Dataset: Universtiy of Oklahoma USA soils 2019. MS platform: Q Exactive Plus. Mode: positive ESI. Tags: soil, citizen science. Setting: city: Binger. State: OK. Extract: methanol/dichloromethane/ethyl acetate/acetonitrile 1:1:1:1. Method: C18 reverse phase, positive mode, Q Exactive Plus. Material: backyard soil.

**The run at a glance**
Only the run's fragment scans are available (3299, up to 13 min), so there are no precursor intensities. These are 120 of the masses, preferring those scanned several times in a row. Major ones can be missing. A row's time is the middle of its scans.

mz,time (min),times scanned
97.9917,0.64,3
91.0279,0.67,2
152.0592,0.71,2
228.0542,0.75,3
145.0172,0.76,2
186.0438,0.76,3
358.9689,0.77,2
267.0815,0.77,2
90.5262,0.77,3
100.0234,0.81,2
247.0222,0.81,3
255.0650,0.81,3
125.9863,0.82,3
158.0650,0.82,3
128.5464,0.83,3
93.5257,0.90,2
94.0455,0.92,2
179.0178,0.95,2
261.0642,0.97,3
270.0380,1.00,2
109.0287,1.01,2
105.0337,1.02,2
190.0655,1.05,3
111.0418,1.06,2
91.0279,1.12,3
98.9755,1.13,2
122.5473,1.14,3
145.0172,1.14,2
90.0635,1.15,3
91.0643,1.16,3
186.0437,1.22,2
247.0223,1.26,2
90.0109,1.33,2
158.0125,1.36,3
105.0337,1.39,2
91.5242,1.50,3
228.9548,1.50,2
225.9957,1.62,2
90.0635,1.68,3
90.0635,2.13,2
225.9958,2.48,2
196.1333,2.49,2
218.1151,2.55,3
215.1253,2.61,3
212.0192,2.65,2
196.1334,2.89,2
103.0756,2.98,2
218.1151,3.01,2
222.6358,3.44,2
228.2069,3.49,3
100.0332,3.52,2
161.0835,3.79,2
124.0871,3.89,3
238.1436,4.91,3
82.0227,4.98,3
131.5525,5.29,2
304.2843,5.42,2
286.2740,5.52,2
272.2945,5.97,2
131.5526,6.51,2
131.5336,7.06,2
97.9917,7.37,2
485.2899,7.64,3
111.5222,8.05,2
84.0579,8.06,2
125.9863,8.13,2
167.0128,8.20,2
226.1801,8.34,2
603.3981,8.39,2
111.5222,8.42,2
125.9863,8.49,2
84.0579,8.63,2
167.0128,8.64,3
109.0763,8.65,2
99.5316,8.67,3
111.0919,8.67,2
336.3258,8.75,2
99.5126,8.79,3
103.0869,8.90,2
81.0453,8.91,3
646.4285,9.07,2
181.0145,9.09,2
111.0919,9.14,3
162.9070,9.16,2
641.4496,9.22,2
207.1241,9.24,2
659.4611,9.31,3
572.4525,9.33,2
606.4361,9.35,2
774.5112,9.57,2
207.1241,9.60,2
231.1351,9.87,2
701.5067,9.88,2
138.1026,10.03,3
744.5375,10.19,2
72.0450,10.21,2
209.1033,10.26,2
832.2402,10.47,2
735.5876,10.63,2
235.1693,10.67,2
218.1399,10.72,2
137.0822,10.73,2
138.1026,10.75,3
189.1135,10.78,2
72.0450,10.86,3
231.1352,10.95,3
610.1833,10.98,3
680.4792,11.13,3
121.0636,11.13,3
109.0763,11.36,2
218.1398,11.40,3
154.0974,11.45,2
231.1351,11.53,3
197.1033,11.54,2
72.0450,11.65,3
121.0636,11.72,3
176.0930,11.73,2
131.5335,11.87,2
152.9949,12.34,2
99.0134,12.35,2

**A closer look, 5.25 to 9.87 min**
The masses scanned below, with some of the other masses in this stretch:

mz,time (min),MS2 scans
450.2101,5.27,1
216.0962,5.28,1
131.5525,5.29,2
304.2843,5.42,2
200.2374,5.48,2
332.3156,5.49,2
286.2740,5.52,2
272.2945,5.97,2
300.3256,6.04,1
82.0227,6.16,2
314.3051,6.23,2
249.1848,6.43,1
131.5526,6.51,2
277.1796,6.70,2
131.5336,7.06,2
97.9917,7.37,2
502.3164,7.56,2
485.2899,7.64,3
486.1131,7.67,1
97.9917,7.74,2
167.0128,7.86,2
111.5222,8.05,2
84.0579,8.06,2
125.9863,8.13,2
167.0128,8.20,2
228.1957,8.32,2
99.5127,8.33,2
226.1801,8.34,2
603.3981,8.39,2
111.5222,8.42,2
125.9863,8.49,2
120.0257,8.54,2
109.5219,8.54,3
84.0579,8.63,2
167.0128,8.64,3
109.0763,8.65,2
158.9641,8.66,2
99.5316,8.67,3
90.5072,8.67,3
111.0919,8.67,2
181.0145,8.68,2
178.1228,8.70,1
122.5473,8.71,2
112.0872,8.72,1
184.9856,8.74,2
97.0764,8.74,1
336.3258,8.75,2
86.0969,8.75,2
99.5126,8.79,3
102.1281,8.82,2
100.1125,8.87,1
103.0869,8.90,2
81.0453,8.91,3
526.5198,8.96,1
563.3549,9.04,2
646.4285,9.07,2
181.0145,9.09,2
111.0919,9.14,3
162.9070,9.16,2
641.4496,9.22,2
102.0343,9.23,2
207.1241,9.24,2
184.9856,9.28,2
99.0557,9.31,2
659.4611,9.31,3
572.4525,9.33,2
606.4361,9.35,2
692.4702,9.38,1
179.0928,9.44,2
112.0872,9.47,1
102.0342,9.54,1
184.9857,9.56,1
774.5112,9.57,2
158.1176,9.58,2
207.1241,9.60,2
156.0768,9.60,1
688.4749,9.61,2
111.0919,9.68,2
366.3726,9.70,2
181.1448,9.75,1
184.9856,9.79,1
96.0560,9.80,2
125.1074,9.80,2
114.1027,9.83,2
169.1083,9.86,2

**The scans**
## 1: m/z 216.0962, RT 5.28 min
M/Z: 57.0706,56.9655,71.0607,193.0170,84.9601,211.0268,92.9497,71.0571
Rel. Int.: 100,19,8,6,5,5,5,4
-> Low-mass fragments fit 71.0607 C3H7N2+.

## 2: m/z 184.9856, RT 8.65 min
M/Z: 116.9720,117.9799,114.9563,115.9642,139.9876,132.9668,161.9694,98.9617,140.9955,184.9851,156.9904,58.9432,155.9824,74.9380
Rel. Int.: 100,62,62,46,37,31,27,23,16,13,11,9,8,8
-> Likely inorganic or metal-containing ion. Confidence 0.80.

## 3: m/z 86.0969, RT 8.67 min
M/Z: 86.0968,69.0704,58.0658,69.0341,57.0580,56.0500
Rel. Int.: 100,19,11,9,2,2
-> Ion C5H12N+, likely [M+H]+ of C5H11N; structure open. Confidence 0.90.
Fragment ions:
- 56.0500 C3H6N+ (C2H6 lost)
- 58.0658 C3H8N+ (C2H4 lost)
- 69.0704 C5H9+ (NH3 lost)
- 86.0968 precursor
Ranked candidates for C5H11N [M+H]+:
- Piperidine, C1CCNCC1 20%
- 3-methylbutan-1-imine, CC(C)CC=N 10%
- 2-methylbutan-1-imine, CCC(C)C=N 4%
- something else 66%

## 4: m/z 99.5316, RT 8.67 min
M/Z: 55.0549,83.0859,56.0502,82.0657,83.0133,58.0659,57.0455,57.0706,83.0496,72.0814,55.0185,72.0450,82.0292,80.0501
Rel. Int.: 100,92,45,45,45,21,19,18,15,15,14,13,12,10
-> Unassigned.

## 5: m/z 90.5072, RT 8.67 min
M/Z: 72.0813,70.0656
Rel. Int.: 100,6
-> Unassigned.

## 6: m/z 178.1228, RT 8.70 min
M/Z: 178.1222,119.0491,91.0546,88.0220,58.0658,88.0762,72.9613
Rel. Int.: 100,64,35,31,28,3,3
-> [M]+ of C11H16NO; best candidate, uncertain: trimethyl(phenacyl)azanium, C[N+](C)(C)CC(=O)c1ccccc1. Confidence 0.51.
Fragment ions:
- 58.0658 C3H8N+ (C8H8O lost)
- 88.0762 C4H10NO+ (C7H6 lost)
- 91.0546 C7H7+ (C4H9NO lost)
- 119.0491 C8H7O+ (C3H9N lost)
- 178.1222 precursor
Ranked candidates for C11H16NO [M]+:
- trimethyl(phenacyl)azanium, C[N+](C)(C)CC(=O)c1ccccc1 51%
- something else 49%

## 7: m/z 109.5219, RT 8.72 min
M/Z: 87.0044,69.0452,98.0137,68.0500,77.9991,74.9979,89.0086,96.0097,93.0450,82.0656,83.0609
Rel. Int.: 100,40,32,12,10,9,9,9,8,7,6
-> Unassigned.

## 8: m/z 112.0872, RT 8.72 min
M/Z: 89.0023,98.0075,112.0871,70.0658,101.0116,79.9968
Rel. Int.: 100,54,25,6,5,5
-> Ion C5H10N3+, likely [M+H]+ of C5H9N3; structure open. Much of the strong signal is not assigned to this ion.

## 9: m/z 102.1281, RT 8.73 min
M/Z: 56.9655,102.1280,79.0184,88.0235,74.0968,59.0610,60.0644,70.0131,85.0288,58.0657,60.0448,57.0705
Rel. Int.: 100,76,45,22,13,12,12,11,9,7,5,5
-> The ion is C6H16N+. Much of the strong signal is not assigned to this ion.

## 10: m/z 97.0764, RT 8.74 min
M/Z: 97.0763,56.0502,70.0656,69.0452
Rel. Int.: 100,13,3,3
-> The ion is C5H9N2+. Confidence 1.00. Likely class: Azoles.
Fragment ions:
- 56.0502 C3H6N+ (C2H3N lost)
- 69.0452 C3H5N2+ (C2H4 lost)
- 70.0656 C4H8N+ (HCN lost)
- 97.0763 precursor

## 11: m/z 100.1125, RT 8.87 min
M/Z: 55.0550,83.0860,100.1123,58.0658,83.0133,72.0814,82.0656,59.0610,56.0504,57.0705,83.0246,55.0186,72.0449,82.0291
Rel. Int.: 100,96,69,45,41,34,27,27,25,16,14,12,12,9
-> Ion C6H14N+, likely [M+H]+ of C6H13N; structure open. Confidence 0.96. Likely class: Organonitrogen compounds.
Fragment ions:
- 55.0550 C4H7+ (C2H7N lost)
- 56.0504 C3H6N+ (C3H8 lost)
- 57.0705 C4H9+ (C2H5N lost)
- 58.0658 C3H8N+ (C3H6 lost)
- 72.0814 C4H10N+ (C2H4 lost)
- 83.0860 C6H11+ (NH3 lost)
- 100.1123 precursor

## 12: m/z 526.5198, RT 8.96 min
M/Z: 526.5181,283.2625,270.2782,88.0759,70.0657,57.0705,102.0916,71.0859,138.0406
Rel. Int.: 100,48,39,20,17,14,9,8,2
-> The ion is C33H68NO3+. Confidence 0.98.
Fragment ions:
- 57.0705 C4H9+
- 71.0859 C5H11+
- 270.2782 C17H36NO+
- 283.2625 C18H35O2+
- 526.5181 precursor

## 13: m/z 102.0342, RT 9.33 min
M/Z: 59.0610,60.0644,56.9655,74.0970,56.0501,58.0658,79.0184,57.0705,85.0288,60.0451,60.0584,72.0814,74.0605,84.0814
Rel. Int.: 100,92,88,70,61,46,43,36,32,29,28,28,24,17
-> Not annotated.

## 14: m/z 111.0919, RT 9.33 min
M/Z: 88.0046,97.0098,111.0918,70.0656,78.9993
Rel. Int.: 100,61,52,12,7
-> The ion is C6H11N2+. This scan alone may not settle the call. Much of the strong signal is not assigned to this ion.

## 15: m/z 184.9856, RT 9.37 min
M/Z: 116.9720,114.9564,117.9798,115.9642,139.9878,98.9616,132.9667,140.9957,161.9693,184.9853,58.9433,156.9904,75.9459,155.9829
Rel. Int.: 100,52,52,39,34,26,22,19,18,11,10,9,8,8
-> Likely inorganic or metal-containing ion. Confidence 0.80.

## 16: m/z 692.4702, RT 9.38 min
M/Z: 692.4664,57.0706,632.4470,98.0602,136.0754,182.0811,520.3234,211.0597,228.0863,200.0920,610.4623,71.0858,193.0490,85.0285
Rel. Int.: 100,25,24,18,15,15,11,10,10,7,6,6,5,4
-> Mass differences fit C2H4O2 to 632.4470. Low-mass fragments fit 85.0285 C4H5O2+, 71.0858 C5H11+, 57.0706 C4H9+.

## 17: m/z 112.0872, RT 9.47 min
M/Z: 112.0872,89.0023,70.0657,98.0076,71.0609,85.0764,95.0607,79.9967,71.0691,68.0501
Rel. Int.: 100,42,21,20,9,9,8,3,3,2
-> Ion C5H10N3+, likely [M+H]+ of C5H9N3; structure open.

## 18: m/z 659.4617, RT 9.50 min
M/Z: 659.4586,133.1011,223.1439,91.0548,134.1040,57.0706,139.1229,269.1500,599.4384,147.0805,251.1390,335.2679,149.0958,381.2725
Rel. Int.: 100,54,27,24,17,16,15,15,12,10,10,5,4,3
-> Tentative composition C36H64N2NaO7+. Confidence 0.59.
Fragment ions:
- 57.0706 C4H9+
- 91.0548 C7H7+
- 133.1011 C10H13+
- 139.1229 C8H15N2+
- 147.0805 C10H11O+
- 149.0958 C10H13O+
- 381.2725 C19H38N2NaO4+
- 599.4384 C34H60N2NaO5+ (C2H4O2 lost)
- 659.4586 precursor

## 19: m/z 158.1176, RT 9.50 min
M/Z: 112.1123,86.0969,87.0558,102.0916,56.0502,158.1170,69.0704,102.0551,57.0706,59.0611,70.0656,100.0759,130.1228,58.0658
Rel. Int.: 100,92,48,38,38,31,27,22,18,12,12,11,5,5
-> Ion C8H16NO2+, likely [M+H]+ of C8H15NO2; structure open. Confidence 0.86.
Fragment ions:
- 56.0502 C3H6N+ (C5H10O2 lost)
- 57.0706 C4H9+ (C4H7NO2 lost)
- 58.0658 C3H8N+ (C5H8O2 lost)
- 69.0704 C5H9+ (C3H7NO2 lost)
- 70.0656 C4H8N+ (C4H8O2 lost)
- 86.0969 C5H12N+ (C3H4O2 lost)
- 100.0759 C5H10NO+ (C3H6O lost)
- 102.0551 C4H8NO2+ (C4H8 lost)
- 102.0916 C5H12NO+ (C3H4O lost)
- 112.1123 C7H14N+ (CH2O2 lost)
- 130.1228 C7H16NO+ (CO lost)
- 158.1170 precursor
Ranked candidates for C8H15NO2 [M+H]+:
- 2-(ethenylamino)-4-methylpentanoic acid, C=CNC(CC(C)C)C(=O)O 13%
- 2-methyl-4-(2-methylpropyl)-1,3-oxazolidin-5-one, CC(C)CC1NC(C)OC1=O 4%
- something else 83%

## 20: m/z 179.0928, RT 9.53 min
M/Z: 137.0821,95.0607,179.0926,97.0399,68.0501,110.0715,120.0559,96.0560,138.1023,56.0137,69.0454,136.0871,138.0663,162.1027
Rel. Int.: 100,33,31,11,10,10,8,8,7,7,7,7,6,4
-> Ion C8H11N4O+, likely [M+H]+ of C8H10N4O; structure open. Confidence 0.88. Likely class: Azoles.
Fragment ions:
- 56.0137 C2H2NO+ (C6H9N3 lost)
- 68.0501 C4H6N+ (C4H5N3O lost)
- 69.0454 C3H5N2+ (C5H6N2O lost)
- 95.0607 C5H7N2+ (C3H4N2O lost)
- 96.0560 C4H6N3+ (C4H5NO lost)
- 97.0399 C4H5N2O+ (C4H6N2 lost)
- 110.0715 C5H8N3+ (C3H3NO lost)
- 120.0559 C6H6N3+ (C2H5NO lost)
- 136.0871 C7H10N3+ (HNCO lost)
- 137.0821 C6H9N4+ (C2H2O lost)
- 138.0663 C6H8N3O+ (C2H3N lost)
- 179.0926 precursor
Ranked candidates for C8H10N4O [M+H]+:
- 5-methyl-3-[(4-methylpyrazol-1-yl)methyl]-1,2,4-oxadiazole, Cc1cnn(Cc2noc(C)n2)c1 11%
- 5-methyl-3-[(5-methylpyrazol-1-yl)methyl]-1,2,4-oxadiazole, Cc1nc(Cn2nccc2C)no1 5%
- 5-methyl-3-[(3-methylpyrazol-1-yl)methyl]-1,2,4-oxadiazole, Cc1ccn(Cc2noc(C)n2)n1 4%
- something else 80%

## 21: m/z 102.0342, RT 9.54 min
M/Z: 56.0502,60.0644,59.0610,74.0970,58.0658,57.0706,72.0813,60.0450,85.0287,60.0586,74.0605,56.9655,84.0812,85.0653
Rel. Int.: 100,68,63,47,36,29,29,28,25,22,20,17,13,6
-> Unknown.

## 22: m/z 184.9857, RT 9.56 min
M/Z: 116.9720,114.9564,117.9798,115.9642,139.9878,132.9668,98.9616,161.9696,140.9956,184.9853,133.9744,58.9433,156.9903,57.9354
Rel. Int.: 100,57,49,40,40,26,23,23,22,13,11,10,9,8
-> Likely inorganic or metal-containing ion. Confidence 0.80.

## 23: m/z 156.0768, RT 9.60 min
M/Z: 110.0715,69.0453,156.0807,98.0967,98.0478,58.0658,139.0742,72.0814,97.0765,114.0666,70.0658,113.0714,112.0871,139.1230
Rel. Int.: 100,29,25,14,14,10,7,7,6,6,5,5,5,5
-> [M+H]+ of C6H9N3O2, probably histidine, NC(Cc1c[nH]cn1)C(=O)O. Confidence 0.70.
Fragment ions:
- 58.0658 C3H8N+ (C3H2N2O2 lost)
- 69.0453 C3H5N2+ (C3H5NO2 lost)
- 70.0658 C4H8N+ (C2H2N2O2 lost)
- 72.0814 C4H10N+ (C2N2O2 lost)
- 97.0765 C5H9N2+ (CHNO2 lost)
- 110.0715 C5H8N3+ histidine immonium
- 112.0871 C5H10N3+ (CO2 lost)
- 113.0714 C5H9N2O+ (HNCO lost)
- 114.0666 C4H8N3O+ (C2H2O lost)
Ranked candidates for C6H9N3O2 [M+H]+:
- histidine, NC(Cc1c[nH]cn1)C(=O)O 70%
- something else 30%

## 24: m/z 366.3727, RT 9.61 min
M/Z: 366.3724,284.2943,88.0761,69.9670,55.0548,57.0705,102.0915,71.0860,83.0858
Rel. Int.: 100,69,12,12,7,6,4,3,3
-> [M+H]+ of C24H47NO; probably N-cyclohexyloctadecanamide, CCCCCCCCCCCCCCCCCC(=O)NC1CCCCC1 or a near isomer. Confidence 0.70.
Fragment ions:
- 55.0548 C4H7+
- 57.0705 C4H9+
- 71.0860 C5H11+
- 83.0858 C6H11+
- 88.0761 C4H10NO+
- 102.0915 C5H12NO+
- 284.2943 C18H38NO+ (C6H10 lost)
- 366.3724 precursor

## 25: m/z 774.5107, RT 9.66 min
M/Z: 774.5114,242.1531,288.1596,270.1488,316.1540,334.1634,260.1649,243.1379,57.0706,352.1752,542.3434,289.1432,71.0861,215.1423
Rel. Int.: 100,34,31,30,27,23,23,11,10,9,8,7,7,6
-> Low-mass fragments fit 71.0861 C5H11+, 57.0706 C4H9+.

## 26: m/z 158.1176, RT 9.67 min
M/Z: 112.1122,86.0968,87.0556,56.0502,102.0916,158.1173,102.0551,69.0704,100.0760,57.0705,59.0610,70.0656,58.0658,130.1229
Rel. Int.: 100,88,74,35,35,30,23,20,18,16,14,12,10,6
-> Ion C8H16NO2+, likely [M+H]+ of C8H15NO2; structure open. Confidence 0.85.
Fragment ions:
- 56.0502 C3H6N+ (C5H10O2 lost)
- 57.0705 C4H9+ (C4H7NO2 lost)
- 58.0658 C3H8N+ (C5H8O2 lost)
- 69.0704 C5H9+ (C3H7NO2 lost)
- 70.0656 C4H8N+ (C4H8O2 lost)
- 86.0968 C5H12N+ (C3H4O2 lost)
- 100.0760 C5H10NO+ (C3H6O lost)
- 102.0551 C4H8NO2+ (C4H8 lost)
- 102.0916 C5H12NO+ (C3H4O lost)
- 112.1122 C7H14N+ (CH2O2 lost)
- 130.1229 C7H16NO+ (CO lost)
- 158.1173 precursor
Ranked candidates for C8H15NO2 [M+H]+:
- 2-(ethenylamino)-4-methylpentanoic acid, C=CNC(CC(C)C)C(=O)O 13%
- 2-methyl-4-(2-methylpropyl)-1,3-oxazolidin-5-one, CC(C)CC1NC(C)OC1=O 4%
- something else 83%

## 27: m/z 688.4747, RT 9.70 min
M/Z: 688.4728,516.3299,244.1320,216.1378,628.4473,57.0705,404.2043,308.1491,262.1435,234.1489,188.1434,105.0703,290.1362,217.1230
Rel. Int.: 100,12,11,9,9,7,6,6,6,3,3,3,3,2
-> Low-mass fragments fit 105.0703 C8H9+, 57.0705 C4H9+.

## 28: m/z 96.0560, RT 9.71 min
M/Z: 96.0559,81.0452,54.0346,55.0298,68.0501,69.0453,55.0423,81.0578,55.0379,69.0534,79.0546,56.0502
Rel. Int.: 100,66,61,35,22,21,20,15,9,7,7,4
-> Tentative composition C4H6N3+. Confidence 0.70.
Fragment ions:
- 54.0346 C3H4N+ (CH2N2 lost)
- 55.0298 C2H3N2+ (C2H3N lost)
- 56.0502 C3H6N+ (CN2 lost)
- 69.0453 C3H5N2+ (HCN lost)
- 96.0559 precursor
Ranked candidates for C4H5N3 [M+H]+:
- 2-aminopyrimidine, Nc1ncccn1 14%
- something else 86%

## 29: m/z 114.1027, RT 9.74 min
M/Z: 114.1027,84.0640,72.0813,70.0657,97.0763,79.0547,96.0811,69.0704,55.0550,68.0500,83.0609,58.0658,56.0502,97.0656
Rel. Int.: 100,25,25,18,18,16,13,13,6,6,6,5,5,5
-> The ion is C5H12N3+. Confidence 0.99.
Fragment ions:
- 55.0550 C4H7+ (CH5N3 lost)
- 56.0502 C3H6N+ (C2H6N2 lost)
- 58.0658 C3H8N+ (C2H4N2 lost)
- 68.0500 C4H6N+ (CH6N2 lost)
- 70.0657 C4H8N+ (CH4N2 lost)
- 72.0813 C4H10N+ (CH2N2 lost)
- 83.0609 C4H7N2+ (CH5N lost)
- 97.0763 C5H9N2+ (NH3 lost)
- 114.1027 precursor

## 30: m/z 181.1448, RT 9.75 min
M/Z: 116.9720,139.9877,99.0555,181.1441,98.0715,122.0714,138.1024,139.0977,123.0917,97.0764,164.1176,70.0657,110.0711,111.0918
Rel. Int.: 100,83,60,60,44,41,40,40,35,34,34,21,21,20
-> Tentative composition C9H17N4+. Confidence 0.68.
Fragment ions:
- 70.0657 C4H8N+ (C5H9N3 lost)
- 97.0764 C5H9N2+ (C4H8N2 lost)
- 98.0715 C4H8N3+ (C5H9N lost)
- 110.0711 C5H8N3+ (C4H9N lost)
- 111.0918 C6H11N2+ (C3H6N2 lost)
- 122.0714 C6H8N3+ (C3H9N lost)
- 123.0917 C7H11N2+ (C2H6N2 lost)
- 138.1024 C7H12N3+ (C2H5N lost)
- 139.0977 C6H11N4+ (C3H6 lost)
- 164.1176 C9H14N3+ (NH3 lost)
- 181.1441 precursor

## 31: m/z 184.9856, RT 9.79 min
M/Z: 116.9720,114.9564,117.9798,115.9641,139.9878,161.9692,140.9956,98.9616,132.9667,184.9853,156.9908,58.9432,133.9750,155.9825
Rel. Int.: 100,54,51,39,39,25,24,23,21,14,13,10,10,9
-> Likely inorganic or metal-containing ion. Confidence 0.80.

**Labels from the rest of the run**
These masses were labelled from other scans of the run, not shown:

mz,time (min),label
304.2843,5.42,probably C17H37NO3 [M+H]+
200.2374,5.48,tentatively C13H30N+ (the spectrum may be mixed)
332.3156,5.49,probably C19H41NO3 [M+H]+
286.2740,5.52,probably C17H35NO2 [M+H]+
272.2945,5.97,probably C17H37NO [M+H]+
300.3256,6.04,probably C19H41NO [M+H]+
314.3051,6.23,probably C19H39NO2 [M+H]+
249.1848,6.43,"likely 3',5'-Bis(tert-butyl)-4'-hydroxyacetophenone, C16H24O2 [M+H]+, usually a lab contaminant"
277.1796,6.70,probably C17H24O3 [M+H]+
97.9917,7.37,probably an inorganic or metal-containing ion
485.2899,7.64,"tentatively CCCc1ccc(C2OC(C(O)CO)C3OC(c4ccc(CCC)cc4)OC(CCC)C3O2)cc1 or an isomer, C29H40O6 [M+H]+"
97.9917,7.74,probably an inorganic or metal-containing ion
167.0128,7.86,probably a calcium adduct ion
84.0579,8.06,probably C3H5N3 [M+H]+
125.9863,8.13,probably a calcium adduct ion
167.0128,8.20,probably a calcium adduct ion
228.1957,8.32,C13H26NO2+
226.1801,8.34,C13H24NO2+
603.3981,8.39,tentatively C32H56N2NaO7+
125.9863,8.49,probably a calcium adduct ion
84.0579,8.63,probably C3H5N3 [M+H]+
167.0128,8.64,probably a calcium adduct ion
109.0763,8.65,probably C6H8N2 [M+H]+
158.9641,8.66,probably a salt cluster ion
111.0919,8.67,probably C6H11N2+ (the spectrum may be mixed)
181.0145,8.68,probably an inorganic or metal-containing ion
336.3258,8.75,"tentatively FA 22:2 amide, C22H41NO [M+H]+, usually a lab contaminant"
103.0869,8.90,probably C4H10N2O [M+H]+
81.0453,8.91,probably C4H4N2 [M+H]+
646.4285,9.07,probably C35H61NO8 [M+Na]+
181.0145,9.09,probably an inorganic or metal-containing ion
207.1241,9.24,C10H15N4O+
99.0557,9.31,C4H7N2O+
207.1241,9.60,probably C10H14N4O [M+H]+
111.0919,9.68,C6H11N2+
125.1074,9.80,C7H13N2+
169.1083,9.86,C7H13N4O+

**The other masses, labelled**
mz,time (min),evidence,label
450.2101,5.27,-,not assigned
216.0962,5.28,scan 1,not assigned
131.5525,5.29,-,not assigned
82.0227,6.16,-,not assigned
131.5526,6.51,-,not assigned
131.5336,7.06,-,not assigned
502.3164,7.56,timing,probably [M+NH4]+ of the molecule that gives 485.2899 (C29H40O6)
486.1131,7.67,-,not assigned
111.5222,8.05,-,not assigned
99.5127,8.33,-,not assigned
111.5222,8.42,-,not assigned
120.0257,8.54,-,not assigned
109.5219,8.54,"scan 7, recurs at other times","not assigned (perhaps background, or a peak's tail)"
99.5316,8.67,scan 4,not assigned
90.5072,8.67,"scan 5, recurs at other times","not assigned (perhaps background, or a peak's tail)"
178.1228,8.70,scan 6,"tentatively trimethyl(phenacyl)azanium, C11H16NO [M]+"
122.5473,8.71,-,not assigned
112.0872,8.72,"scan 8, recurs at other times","probably C5H9N3 [M+H]+ (the spectrum may be mixed) (perhaps background, or a peak's tail)"
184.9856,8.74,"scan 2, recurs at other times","probably an inorganic or metal-containing ion (perhaps background, or a peak's tail)"
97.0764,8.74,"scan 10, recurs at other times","C5H9N2+ (perhaps background, or a peak's tail)"
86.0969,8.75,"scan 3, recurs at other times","probably C5H11N [M+H]+ (perhaps background, or a peak's tail)"
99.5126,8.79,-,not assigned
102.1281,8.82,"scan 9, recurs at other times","probably C6H16N+ (the spectrum may be mixed) (perhaps background, or a peak's tail)"
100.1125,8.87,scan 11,probably C6H13N [M+H]+
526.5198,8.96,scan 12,C33H68NO3+
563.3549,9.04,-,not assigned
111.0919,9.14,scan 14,probably C6H11N2+ (the spectrum may be mixed)
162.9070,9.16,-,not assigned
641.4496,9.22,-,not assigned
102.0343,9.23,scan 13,not assigned
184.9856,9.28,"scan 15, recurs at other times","probably an inorganic or metal-containing ion (perhaps background, or a peak's tail)"
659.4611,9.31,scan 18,tentatively C36H64N2NaO7+
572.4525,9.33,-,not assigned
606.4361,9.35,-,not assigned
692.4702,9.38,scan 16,not assigned
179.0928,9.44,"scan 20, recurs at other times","probably C8H10N4O [M+H]+ (perhaps background, or a peak's tail)"
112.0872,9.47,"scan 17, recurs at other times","probably C5H9N3 [M+H]+ (perhaps background, or a peak's tail)"
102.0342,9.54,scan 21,not assigned
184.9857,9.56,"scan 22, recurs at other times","probably an inorganic or metal-containing ion (perhaps background, or a peak's tail)"
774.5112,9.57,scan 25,not assigned
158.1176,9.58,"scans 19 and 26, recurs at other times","probably C8H15NO2 [M+H]+ (perhaps background, or a peak's tail)"
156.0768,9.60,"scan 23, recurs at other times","likely histidine, C6H9N3O2 [M+H]+ (perhaps background, or a peak's tail)"
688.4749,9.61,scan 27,not assigned
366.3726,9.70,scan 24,"likely N-cyclohexyloctadecanamide or an isomer, C24H47NO [M+H]+, usually a lab contaminant"
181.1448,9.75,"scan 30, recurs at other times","tentatively C9H17N4+ (perhaps background, or a peak's tail)"
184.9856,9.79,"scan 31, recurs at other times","probably an inorganic or metal-containing ion (perhaps background, or a peak's tail)"
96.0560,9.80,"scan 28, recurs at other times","tentatively C4H6N3+ (perhaps background, or a peak's tail)"
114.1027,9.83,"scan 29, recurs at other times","C5H12N3+ (perhaps background, or a peak's tail)"

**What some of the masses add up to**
- At 7.64 min, 2 masses probably come from one molecule, tentatively CCCc1ccc(C2OC(C(O)CO)C3OC(c4ccc(CCC)cc4)OC(CCC)C3O2)cc1 or an isomer (C29H40O6): 485.2899 [M+H]+ and 502.3164 [M+NH4]+.